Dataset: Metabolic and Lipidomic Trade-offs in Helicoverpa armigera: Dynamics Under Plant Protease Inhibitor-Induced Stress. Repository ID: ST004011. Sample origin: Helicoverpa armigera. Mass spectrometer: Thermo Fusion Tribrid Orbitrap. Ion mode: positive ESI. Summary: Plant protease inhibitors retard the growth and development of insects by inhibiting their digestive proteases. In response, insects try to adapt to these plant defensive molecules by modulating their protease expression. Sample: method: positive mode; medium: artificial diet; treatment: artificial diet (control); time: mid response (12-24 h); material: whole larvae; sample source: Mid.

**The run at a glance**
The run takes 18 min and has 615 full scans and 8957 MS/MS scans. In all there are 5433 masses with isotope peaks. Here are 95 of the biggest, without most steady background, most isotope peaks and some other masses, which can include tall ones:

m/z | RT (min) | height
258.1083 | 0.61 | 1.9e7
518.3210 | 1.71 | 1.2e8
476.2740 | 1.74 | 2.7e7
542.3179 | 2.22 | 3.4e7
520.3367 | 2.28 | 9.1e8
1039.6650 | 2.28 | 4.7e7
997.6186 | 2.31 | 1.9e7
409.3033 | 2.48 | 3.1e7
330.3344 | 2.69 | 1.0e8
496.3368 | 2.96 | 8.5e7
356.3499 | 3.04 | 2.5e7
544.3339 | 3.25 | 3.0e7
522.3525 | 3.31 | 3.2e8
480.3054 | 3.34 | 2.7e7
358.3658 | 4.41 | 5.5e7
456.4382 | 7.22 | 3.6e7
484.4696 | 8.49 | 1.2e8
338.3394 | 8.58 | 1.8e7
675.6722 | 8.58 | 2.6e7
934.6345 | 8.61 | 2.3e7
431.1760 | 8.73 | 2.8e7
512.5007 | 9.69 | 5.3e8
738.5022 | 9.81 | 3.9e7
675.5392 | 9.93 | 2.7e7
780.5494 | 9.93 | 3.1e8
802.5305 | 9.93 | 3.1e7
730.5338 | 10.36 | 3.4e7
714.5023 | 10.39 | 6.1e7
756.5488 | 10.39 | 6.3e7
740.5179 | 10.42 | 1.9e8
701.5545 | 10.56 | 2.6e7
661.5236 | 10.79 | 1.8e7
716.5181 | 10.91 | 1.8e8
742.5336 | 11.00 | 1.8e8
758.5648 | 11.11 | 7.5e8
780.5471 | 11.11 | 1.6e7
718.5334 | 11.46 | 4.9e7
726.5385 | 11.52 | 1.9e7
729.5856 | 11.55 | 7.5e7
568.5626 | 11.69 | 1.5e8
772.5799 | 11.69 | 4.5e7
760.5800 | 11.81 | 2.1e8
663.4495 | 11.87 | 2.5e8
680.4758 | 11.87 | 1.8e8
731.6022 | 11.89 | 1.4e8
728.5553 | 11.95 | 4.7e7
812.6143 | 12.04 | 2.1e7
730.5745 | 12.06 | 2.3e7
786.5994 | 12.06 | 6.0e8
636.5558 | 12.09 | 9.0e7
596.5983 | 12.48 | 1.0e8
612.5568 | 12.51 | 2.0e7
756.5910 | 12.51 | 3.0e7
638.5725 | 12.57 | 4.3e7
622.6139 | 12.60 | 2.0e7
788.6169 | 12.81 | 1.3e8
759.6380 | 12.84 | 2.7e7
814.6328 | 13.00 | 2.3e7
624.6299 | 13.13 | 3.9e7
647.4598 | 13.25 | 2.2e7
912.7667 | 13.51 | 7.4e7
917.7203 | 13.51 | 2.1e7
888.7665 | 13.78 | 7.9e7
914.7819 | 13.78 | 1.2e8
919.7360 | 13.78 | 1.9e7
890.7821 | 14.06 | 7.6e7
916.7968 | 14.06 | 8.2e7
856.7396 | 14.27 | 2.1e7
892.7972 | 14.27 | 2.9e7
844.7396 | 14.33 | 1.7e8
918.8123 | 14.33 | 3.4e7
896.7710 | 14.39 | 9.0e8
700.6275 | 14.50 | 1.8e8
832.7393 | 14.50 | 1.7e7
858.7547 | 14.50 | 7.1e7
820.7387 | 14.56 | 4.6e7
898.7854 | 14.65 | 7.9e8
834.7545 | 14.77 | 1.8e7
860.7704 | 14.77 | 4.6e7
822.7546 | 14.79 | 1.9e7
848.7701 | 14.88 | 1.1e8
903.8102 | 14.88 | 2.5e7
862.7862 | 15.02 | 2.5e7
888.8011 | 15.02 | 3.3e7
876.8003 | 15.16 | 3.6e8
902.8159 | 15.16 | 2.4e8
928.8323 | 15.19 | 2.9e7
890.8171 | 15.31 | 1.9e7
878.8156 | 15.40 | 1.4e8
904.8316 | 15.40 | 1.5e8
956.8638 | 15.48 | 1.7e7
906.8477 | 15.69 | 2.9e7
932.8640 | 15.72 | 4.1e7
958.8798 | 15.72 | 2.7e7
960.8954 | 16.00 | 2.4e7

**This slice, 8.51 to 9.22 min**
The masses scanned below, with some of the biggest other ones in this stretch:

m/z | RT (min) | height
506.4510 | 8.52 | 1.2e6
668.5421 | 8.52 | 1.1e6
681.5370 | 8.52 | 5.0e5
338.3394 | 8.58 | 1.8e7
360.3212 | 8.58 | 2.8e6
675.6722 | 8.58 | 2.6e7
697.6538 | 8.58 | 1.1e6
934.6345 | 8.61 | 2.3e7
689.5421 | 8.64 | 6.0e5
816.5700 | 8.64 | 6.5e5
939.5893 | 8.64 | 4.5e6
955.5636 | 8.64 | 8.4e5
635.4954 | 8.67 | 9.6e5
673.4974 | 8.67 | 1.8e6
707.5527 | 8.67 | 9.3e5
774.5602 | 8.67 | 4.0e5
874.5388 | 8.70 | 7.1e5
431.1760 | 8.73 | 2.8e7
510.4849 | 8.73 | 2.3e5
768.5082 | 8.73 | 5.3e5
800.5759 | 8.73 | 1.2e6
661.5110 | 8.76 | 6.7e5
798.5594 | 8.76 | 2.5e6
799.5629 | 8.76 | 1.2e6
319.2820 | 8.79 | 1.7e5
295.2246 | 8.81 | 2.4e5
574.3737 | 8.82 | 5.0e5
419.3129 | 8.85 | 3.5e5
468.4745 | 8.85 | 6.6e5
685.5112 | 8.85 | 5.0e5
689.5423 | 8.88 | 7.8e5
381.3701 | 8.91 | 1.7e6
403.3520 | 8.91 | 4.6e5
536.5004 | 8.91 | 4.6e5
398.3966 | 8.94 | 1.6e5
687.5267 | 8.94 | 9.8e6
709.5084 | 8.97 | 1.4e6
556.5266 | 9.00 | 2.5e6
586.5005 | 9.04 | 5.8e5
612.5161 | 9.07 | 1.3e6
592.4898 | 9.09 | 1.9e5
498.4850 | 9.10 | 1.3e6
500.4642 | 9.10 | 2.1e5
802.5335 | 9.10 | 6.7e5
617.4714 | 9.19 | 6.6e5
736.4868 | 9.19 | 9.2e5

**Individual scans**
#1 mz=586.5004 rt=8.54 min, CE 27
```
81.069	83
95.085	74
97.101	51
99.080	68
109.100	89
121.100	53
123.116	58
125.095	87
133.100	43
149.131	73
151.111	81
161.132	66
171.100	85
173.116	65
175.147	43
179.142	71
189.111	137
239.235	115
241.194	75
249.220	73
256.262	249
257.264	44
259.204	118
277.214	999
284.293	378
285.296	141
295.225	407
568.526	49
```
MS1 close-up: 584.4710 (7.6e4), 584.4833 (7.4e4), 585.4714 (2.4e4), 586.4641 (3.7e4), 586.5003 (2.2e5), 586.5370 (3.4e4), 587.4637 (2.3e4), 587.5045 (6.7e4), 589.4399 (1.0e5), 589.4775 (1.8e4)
Composition C34H68NO6+; not identified further.
Peaks:
  295.225 C18H31O3+
  284.293 C18H38NO+
  277.214 C18H29O2+
  259.204 C18H27O+
  256.262 C16H34NO+
  249.220 C17H29O+
  241.194 C18H25+
  239.235 C16H31O+
  189.111 C9H17O4+
  179.142 C12H19O+
  175.147 C13H19+
  173.116 C9H17O3+
  171.100 C9H15O3+
  161.132 C12H17+
  151.111 C10H15O+
  149.131 C11H17+
  133.100 C10H13+
  125.095 C8H13O+
  123.116 C9H15+
  121.100 C9H13+
  109.100 C8H13+
  99.080 C6H11O+
  97.101 C7H13+
  95.085 C7H11+
  81.069 C6H9+

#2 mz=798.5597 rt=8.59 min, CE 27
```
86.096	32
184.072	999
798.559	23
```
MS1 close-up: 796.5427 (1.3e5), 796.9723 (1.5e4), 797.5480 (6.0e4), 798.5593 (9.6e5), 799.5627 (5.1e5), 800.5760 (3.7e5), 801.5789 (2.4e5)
[M+H]+ of PC 36:4;O, C44H80NO9P.
Peaks:
  798.559 C44H81NO9P+ (precursor)
  184.072 C5H15NO4P+

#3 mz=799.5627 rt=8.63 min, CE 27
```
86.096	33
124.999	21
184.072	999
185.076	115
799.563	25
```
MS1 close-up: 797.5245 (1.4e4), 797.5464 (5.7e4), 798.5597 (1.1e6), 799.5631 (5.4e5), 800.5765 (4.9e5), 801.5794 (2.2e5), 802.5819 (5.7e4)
Likely the lipid PC 36:4;O (C44H80NO9P, [M+H]+). What was isolated is the M+1 isotope of that ion.

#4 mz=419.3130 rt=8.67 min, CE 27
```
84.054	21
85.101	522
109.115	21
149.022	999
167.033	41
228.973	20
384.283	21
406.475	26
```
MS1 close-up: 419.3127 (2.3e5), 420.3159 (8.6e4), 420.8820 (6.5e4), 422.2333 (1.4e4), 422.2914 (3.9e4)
[M+H]+ of C26H42O4; a weak lead is Diisononyl phthalate, CC(C)CCCCCCOC(=O)c1ccccc1C(=O)OCCCCCCC(C)C or something close to it.
Peaks:
  167.033 C8H7O4+
  149.022 C8H5O3+
  85.101 C6H13+

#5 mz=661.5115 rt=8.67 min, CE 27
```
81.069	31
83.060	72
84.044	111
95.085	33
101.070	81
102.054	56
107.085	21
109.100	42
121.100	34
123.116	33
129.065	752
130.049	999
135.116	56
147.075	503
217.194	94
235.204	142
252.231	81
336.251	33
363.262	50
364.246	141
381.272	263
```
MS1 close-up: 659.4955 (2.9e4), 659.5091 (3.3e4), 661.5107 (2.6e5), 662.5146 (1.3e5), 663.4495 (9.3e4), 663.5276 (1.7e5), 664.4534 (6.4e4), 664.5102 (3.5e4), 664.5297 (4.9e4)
Likely formula C39H68N2O6 ([M+H]+, ion C39H69N2O6+).
Chance of each structure for C39H68N2O6 [M+H]+:
  CCCCCC=CCC=CCCCCCCCC(=O)OC(C=CCCCCCC)CCCCCCC(=O)NC(CCC(N)=O)C(=O)O (in silico) (0.09)
  CCCCCC=CCC=CC(CCCCCCC(=O)NC(CCC(N)=O)C(=O)O)OC(=O)CCCCCCCC=CCCCCCC (in silico) (0.06)
  not listed (0.85)
Peaks:
  381.272 C21H37N2O4+
  364.246 C21H34NO4+
  252.231 C16H30NO+
  235.204 C16H27O+
  217.194 C16H25+
  147.075 C5H11N2O3+
  135.116 C10H15+
  130.049 C5H8NO3+
  129.065 C5H9N2O2+
  109.100 C8H13+
  102.054 C4H8NO2+
  101.070 C4H9N2O+
  84.044 C4H6NO+
  83.060 C4H7N2+

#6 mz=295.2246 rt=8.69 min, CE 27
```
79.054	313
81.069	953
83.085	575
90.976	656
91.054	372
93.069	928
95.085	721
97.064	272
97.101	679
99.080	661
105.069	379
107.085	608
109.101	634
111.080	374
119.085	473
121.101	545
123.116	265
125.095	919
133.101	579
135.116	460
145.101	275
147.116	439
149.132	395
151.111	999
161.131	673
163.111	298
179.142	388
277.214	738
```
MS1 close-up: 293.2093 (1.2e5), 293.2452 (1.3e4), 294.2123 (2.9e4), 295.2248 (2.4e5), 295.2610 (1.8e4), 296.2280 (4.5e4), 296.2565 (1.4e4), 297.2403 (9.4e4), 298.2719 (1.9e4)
Composition C18H31O3+; not identified further.
Peaks:
  277.214 C18H29O2+ (H2O lost)
  179.142 C12H19O+
  163.111 C11H15O+
  161.131 C12H17+
  151.111 C10H15O+
  149.132 C11H17+
  147.116 C11H15+
  145.101 C11H13+
  135.116 C10H15+
  133.101 C10H13+
  125.095 C8H13O+
  123.116 C9H15+
  121.101 C9H13+
  119.085 C9H11+
  111.080 C7H11O+
  109.101 C8H13+
  107.085 C8H11+
  105.069 C8H9+
  99.080 C6H11O+
  97.101 C7H13+
  97.064 C6H9O+
  95.085 C7H11+
  93.069 C7H9+
  91.054 C7H7+
  83.085 C6H11+
  81.069 C6H9+
  79.054 C6H7+

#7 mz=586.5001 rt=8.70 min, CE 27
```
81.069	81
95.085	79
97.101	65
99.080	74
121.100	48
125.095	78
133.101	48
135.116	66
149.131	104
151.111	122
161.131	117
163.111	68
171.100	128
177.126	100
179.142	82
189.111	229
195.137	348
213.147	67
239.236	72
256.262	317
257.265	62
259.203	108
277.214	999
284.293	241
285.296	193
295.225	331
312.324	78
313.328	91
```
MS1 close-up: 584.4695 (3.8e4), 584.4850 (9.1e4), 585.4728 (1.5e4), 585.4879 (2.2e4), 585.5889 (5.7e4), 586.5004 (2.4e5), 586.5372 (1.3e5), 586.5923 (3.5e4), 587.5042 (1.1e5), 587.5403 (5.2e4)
Composition C34H68NO6+; not identified further. Class: Fatty Acyls.
Peaks:
  312.324 C20H42NO+
  295.225 C18H31O3+
  284.293 C18H38NO+
  277.214 C18H29O2+
  259.203 C18H27O+
  256.262 C16H34NO+
  239.236 C16H31O+
  213.147 C12H21O3+
  195.137 C12H19O2+
  189.111 C9H17O4+
  179.142 C12H19O+
  177.126 C12H17O+
  171.100 C9H15O3+
  163.111 C11H15O+
  161.131 C12H17+
  151.111 C10H15O+
  149.131 C11H17+
  135.116 C10H15+
  133.101 C10H13+
  125.095 C8H13O+
  121.100 C9H13+
  99.080 C6H11O+
  97.101 C7H13+
  95.085 C7H11+
  81.069 C6H9+

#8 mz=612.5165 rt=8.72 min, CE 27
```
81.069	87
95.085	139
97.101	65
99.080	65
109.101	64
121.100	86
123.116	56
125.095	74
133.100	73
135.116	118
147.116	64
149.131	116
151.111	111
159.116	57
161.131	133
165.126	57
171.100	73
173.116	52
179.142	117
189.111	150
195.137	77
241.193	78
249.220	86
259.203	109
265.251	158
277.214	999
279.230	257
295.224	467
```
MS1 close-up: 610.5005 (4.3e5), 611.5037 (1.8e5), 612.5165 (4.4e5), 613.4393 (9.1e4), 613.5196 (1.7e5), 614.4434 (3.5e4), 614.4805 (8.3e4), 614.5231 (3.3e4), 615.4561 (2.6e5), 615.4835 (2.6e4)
Likely formula C36H66O6 ([M+NH4]+, ion C36H70NO6+).
Peaks:
  295.224 C18H31O3+
  279.230 C18H31O2+
  277.214 C18H29O2+
  265.251 C18H33O+
  259.203 C18H27O+
  249.220 C17H29O+
  241.193 C18H25+
  195.137 C12H19O2+
  189.111 C9H17O4+
  179.142 C12H19O+
  173.116 C9H17O3+
  171.100 C9H15O3+
  165.126 C11H17O+
  161.131 C12H17+
  159.116 C12H15+
  151.111 C10H15O+
  149.131 C11H17+
  147.116 C11H15+
  135.116 C10H15+
  133.100 C10H13+
  125.095 C8H13O+
  123.116 C9H15+
  121.100 C9H13+
  109.101 C8H13+
  99.080 C6H11O+
  97.101 C7H13+
  95.085 C7H11+
  81.069 C6H9+

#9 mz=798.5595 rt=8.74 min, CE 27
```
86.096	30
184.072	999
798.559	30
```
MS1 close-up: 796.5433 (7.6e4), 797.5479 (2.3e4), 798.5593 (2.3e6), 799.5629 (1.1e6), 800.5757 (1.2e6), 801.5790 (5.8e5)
[M+H]+ of PC 36:4;O, C44H80NO9P.
Peaks:
  798.559 C44H81NO9P+ (precursor)
  184.072 C5H15NO4P+

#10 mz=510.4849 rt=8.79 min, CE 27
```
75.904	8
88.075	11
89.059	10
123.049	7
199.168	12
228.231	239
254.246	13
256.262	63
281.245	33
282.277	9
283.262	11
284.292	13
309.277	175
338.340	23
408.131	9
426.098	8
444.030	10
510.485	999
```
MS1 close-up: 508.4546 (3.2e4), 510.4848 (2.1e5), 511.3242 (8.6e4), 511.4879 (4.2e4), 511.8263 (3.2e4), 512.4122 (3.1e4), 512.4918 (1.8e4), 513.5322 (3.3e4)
Composition C32H64NO3+; not identified further.
Peaks:
  510.485 C32H64NO3+ (precursor)
  338.340 C22H44NO+
  309.277 C20H37O2+
  284.292 C18H38NO+
  283.262 C18H35O2+
  281.245 C18H33O2+
  256.262 C16H34NO+
  254.246 C16H32NO+
  228.231 C14H30NO+
  199.168 C12H23O2+
  88.075 C4H10NO+

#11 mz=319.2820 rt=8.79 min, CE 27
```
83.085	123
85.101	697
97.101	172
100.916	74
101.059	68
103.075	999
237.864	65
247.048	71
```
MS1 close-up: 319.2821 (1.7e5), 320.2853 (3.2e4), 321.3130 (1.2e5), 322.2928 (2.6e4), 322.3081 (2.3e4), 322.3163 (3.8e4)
Likely formula C18H38O4 ([M+H]+, ion C18H39O4+). Class: Organooxygen compounds.
Chance of each structure for C18H38O4 [M+H]+:
  1-[2-[2-(2-methoxyethoxy)ethoxy]ethoxy]undecane, CCCCCCCCCCCOCCOCCOCCOC (0.11)
  not listed (0.89)
Peaks:
  103.075 C5H11O2+
  101.059 C5H9O2+
  97.101 C7H13+
  85.101 C6H13+
  83.085 C6H11+

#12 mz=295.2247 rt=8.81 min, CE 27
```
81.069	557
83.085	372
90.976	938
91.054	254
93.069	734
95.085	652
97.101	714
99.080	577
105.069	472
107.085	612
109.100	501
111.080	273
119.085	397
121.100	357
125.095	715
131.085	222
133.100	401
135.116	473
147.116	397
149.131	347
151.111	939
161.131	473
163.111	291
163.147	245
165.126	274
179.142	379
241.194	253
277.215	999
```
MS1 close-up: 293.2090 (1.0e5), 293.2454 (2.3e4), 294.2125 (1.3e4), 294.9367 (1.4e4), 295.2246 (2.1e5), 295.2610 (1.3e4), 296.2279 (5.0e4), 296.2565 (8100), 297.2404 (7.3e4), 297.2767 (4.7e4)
Composition C18H31O3+; not identified further.
Peaks:
  277.215 C18H29O2+ (H2O lost)
  241.194 C18H25+ (3 H2O lost)
  179.142 C12H19O+
  165.126 C11H17O+
  163.147 C12H19+
  163.111 C11H15O+
  161.131 C12H17+
  151.111 C10H15O+
  149.131 C11H17+
  147.116 C11H15+
  135.116 C10H15+
  133.100 C10H13+
  131.085 C10H11+
  125.095 C8H13O+
  121.100 C9H13+
  119.085 C9H11+
  111.080 C7H11O+
  109.100 C8H13+
  107.085 C8H11+
  105.069 C8H9+
  99.080 C6H11O+
  97.101 C7H13+
  95.085 C7H11+
  93.069 C7H9+
  91.054 C7H7+
  83.085 C6H11+
  81.069 C6H9+

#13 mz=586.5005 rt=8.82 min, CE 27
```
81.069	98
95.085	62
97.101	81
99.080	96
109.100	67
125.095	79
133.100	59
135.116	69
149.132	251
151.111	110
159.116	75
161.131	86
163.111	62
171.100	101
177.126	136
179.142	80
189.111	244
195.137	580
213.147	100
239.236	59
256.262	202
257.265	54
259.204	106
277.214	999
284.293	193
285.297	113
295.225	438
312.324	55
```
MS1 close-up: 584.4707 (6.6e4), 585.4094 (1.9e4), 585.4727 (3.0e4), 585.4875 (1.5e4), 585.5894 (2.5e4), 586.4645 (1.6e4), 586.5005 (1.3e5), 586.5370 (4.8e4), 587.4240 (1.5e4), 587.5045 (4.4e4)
Composition C34H68NO6+; not identified further.
Peaks:
  312.324 C20H42NO+
  295.225 C18H31O3+
  284.293 C18H38NO+
  277.214 C18H29O2+
  259.204 C18H27O+
  256.262 C16H34NO+
  239.236 C16H31O+
  213.147 C12H21O3+
  195.137 C12H19O2+
  189.111 C9H17O4+
  179.142 C12H19O+
  177.126 C12H17O+
  171.100 C9H15O3+
  163.111 C11H15O+
  161.131 C12H17+
  159.116 C12H15+
  151.111 C10H15O+
  149.132 C11H17+
  135.116 C10H15+
  133.100 C10H13+
  125.095 C8H13O+
  109.100 C8H13+
  99.080 C6H11O+
  97.101 C7H13+
  95.085 C7H11+
  81.069 C6H9+

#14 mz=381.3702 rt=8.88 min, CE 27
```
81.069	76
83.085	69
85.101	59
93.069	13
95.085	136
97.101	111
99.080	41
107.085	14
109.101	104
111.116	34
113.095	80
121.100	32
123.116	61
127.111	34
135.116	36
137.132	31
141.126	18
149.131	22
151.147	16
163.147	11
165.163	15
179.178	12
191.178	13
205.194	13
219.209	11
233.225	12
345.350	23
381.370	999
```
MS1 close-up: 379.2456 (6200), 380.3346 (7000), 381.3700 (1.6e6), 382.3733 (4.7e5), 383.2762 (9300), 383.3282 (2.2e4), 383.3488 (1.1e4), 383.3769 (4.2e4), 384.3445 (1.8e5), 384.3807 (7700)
Likely formula C25H48O2 ([M+H]+, ion C25H49O2+).
Peaks:
  381.370 C25H49O2+ (precursor)
  345.350 C25H45+ (2 H2O lost)
  205.194 C15H25+
  191.178 C14H23+
  179.178 C13H23+
  165.163 C12H21+
  163.147 C12H19+
  151.147 C11H19+
  149.131 C11H17+
  141.126 C9H17O+
  137.132 C10H17+
  135.116 C10H15+
  127.111 C8H15O+
  123.116 C9H15+
  121.100 C9H13+
  113.095 C7H13O+
  111.116 C8H15+
  109.101 C8H13+
  107.085 C8H11+
  99.080 C6H11O+
  97.101 C7H13+
  95.085 C7H11+
  93.069 C7H9+
  85.101 C6H13+
  83.085 C6H11+
  81.069 C6H9+

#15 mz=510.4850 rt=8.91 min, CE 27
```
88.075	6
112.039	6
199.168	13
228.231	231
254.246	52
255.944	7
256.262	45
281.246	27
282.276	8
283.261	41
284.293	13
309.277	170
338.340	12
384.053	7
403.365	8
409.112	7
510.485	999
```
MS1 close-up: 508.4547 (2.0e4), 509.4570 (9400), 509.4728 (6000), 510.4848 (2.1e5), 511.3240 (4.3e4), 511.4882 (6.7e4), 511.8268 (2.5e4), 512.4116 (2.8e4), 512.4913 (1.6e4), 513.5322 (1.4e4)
Composition C32H64NO3+; not identified further.
Peaks:
  510.485 C32H64NO3+ (precursor)
  338.340 C22H44NO+
  309.277 C20H37O2+
  284.293 C18H38NO+
  283.261 C18H35O2+
  281.246 C18H33O2+
  256.262 C16H34NO+
  254.246 C16H32NO+
  228.231 C14H30NO+
  199.168 C12H23O2+

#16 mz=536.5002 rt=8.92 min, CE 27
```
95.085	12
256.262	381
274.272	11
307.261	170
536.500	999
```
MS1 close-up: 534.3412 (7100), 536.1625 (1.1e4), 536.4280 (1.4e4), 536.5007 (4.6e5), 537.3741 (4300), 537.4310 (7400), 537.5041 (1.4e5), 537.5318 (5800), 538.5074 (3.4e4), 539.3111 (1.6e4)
Composition C34H66NO3+; not identified further. Class: Fatty Acyls.
Chance of each structure for C34H65NO3 [M+H]+:
  CCCCCC=CCC=CCCCCCCCC(=O)OCCN(CCO)CCCCCCCCCCCC (in silico) (0.16)
  not listed (0.84)
Peaks:
  536.500 C34H66NO3+ (precursor)
  307.261 C20H35O2+
  256.262 C16H34NO+

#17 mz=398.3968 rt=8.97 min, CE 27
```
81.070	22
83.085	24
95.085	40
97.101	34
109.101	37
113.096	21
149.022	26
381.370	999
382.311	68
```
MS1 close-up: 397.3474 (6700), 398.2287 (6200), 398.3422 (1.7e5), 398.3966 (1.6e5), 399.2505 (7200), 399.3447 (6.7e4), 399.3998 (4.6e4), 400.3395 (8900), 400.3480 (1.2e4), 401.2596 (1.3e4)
Comes out with scan 14, and the two masses fit one molecule, C25H48O2, as [M+H]+ there and [M+NH4]+ here. That would make the ion C25H52NO2+.
Chance of each structure for C25H48O2 [M+NH4]+:
  CCC(=O)CCCCCCCCCCCCCCCCCCCCC(C)=O (in silico) (0.07)
  4,6-Pentacosanedione, CCCCCCCCCCCCCCCCCCCC(=O)CC(=O)CCC (0.06)
  6,8-Pentacosanedione, CCCCCCCCCCCCCCCCCC(=O)CC(=O)CCCCC (0.05)
  not listed (0.82)
Peaks:
  381.370 C25H49O2+ (NH3 lost)

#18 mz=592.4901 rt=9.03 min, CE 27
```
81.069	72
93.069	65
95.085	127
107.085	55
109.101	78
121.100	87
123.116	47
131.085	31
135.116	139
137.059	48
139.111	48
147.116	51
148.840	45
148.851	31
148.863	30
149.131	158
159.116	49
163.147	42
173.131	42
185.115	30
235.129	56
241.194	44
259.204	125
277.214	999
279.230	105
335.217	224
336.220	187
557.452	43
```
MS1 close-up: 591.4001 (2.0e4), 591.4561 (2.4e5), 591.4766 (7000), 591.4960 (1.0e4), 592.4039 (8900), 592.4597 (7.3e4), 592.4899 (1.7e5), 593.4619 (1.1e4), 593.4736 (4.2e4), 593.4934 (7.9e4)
Likely formula C36H62O5 ([M+NH4]+, ion C36H66NO5+).
Peaks:
  557.452 C36H61O4+ (H2O + NH3 lost)
  335.217 C20H31O4+
  279.230 C18H31O2+
  277.214 C18H29O2+
  259.204 C18H27O+
  241.194 C18H25+
  235.129 C14H19O3+
  173.131 C13H17+
  163.147 C12H19+
  159.116 C12H15+
  149.131 C11H17+
  147.116 C11H15+
  139.111 C9H15O+
  137.059 C8H9O2+
  135.116 C10H15+
  123.116 C9H15+
  121.100 C9H13+
  109.101 C8H13+
  107.085 C8H11+
  95.085 C7H11+
  93.069 C7H9+
  81.069 C6H9+

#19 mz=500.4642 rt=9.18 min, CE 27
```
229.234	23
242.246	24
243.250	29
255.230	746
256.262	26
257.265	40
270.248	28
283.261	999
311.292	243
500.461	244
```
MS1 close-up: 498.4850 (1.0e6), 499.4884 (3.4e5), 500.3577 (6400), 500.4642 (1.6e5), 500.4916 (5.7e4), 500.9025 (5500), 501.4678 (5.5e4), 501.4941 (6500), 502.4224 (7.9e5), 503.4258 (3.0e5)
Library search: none. Formula candidates: C30H62NO4+, score 0.60. If C30H62NO4+: fragments: 311.292 C20H39O2+, 283.261 C18H35O2+, 255.230 C16H31O2+.

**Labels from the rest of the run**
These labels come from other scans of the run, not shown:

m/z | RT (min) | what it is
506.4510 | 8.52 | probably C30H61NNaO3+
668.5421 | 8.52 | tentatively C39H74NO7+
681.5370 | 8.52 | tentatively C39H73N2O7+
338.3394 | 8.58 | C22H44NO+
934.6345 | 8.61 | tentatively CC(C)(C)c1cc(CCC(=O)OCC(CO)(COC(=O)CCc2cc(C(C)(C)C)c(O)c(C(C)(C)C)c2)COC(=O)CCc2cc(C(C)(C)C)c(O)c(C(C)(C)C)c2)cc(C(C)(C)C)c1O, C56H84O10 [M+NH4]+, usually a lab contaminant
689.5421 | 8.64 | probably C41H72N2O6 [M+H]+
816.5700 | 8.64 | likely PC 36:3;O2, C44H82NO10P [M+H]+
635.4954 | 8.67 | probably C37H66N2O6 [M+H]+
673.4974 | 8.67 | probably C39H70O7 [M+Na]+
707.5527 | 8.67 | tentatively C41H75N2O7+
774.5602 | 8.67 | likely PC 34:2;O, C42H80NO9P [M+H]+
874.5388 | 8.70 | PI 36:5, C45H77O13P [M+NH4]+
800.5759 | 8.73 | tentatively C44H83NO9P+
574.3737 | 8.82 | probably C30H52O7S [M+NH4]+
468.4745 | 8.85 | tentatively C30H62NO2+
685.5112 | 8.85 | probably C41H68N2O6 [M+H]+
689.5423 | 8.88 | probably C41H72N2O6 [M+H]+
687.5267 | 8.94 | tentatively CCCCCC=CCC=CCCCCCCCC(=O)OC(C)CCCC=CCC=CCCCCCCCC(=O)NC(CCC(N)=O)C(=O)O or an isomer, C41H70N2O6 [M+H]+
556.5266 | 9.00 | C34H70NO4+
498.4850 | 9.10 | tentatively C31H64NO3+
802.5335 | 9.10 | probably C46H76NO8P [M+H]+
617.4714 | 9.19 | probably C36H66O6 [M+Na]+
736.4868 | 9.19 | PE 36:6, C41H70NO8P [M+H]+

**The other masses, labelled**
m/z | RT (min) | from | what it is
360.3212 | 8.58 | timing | probably [M+Na]+ of the molecule that gives 338.3394 (C22H43NO)
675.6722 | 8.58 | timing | probably [2M+H]+ of the molecule that gives 338.3394 (C22H43NO)
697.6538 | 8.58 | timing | probably [2M+Na]+ of the molecule that gives 338.3394 (C22H43NO)
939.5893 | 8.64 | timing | probably [M+Na]+ of the molecule that gives 934.6345 (C56H84O10), usually a lab contaminant
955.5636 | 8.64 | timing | probably [M+K]+ of the molecule that gives 934.6345 (C56H84O10), usually a lab contaminant
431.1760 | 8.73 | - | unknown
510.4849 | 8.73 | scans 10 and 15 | C32H64NO3+
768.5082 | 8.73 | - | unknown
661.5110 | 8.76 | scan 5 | probably C39H68N2O6 [M+H]+
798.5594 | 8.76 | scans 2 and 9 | PC 36:4;O, C44H80NO9P [M+H]+
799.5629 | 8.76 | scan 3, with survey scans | probably an isotope peak of 798.5594
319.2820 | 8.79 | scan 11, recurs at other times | probably C18H38O4 [M+H]+ (perhaps background, or a peak's tail)
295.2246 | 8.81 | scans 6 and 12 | C18H31O3+
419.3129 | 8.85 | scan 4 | tentatively Diisononyl phthalate or an isomer, C26H42O4 [M+H]+, usually a lab contaminant
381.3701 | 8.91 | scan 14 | probably C25H48O2 [M+H]+
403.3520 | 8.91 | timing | probably [M+Na]+ of the molecule that gives 381.3701 (C25H48O2)
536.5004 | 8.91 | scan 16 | C34H66NO3+
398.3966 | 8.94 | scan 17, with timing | probably [M+NH4]+ of the molecule that gives 381.3701 (C25H48O2)
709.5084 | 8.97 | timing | probably [M+Na]+ of the molecule that gives 687.5267 (C41H70N2O6)
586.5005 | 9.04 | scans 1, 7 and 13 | C34H68NO6+
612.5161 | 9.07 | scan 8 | probably C36H66O6 [M+NH4]+
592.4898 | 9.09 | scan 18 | probably C36H62O5 [M+NH4]+
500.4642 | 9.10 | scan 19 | unknown

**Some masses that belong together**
- At 8.58 min, 4 masses probably come from one molecule, C22H43NO: 338.3394 [M+H]+, 360.3212 [M+Na]+, 675.6722 [2M+H]+ and 697.6538 [2M+Na]+.
- At 8.61 min, 3 masses probably come from one molecule, tentatively CC(C)(C)c1cc(CCC(=O)OCC(CO)(COC(=O)CCc2cc(C(C)(C)C)c(O)c(C(C)(C)C)c2)COC(=O)CCc2cc(C(C)(C)C)c(O)c(C(C)(C)C)c2)cc(C(C)(C)C)c1O (C56H84O10), usually a lab contaminant: 934.6345 [M+NH4]+, 939.5893 [M+Na]+ and 955.5636 [M+K]+.
- At 8.91 min, 3 masses probably come from one molecule, C25H48O2: 381.3701 [M+H]+, 403.3520 [M+Na]+ and 398.3966 [M+NH4]+.
- At 8.94 min, 2 masses probably come from one molecule, tentatively CCCCCC=CCC=CCCCCCCCC(=O)OC(C)CCCC=CCC=CCCCCCCCC(=O)NC(CCC(N)=O)C(=O)O or an isomer (C41H70N2O6): 687.5267 [M+H]+ and 709.5084 [M+Na]+.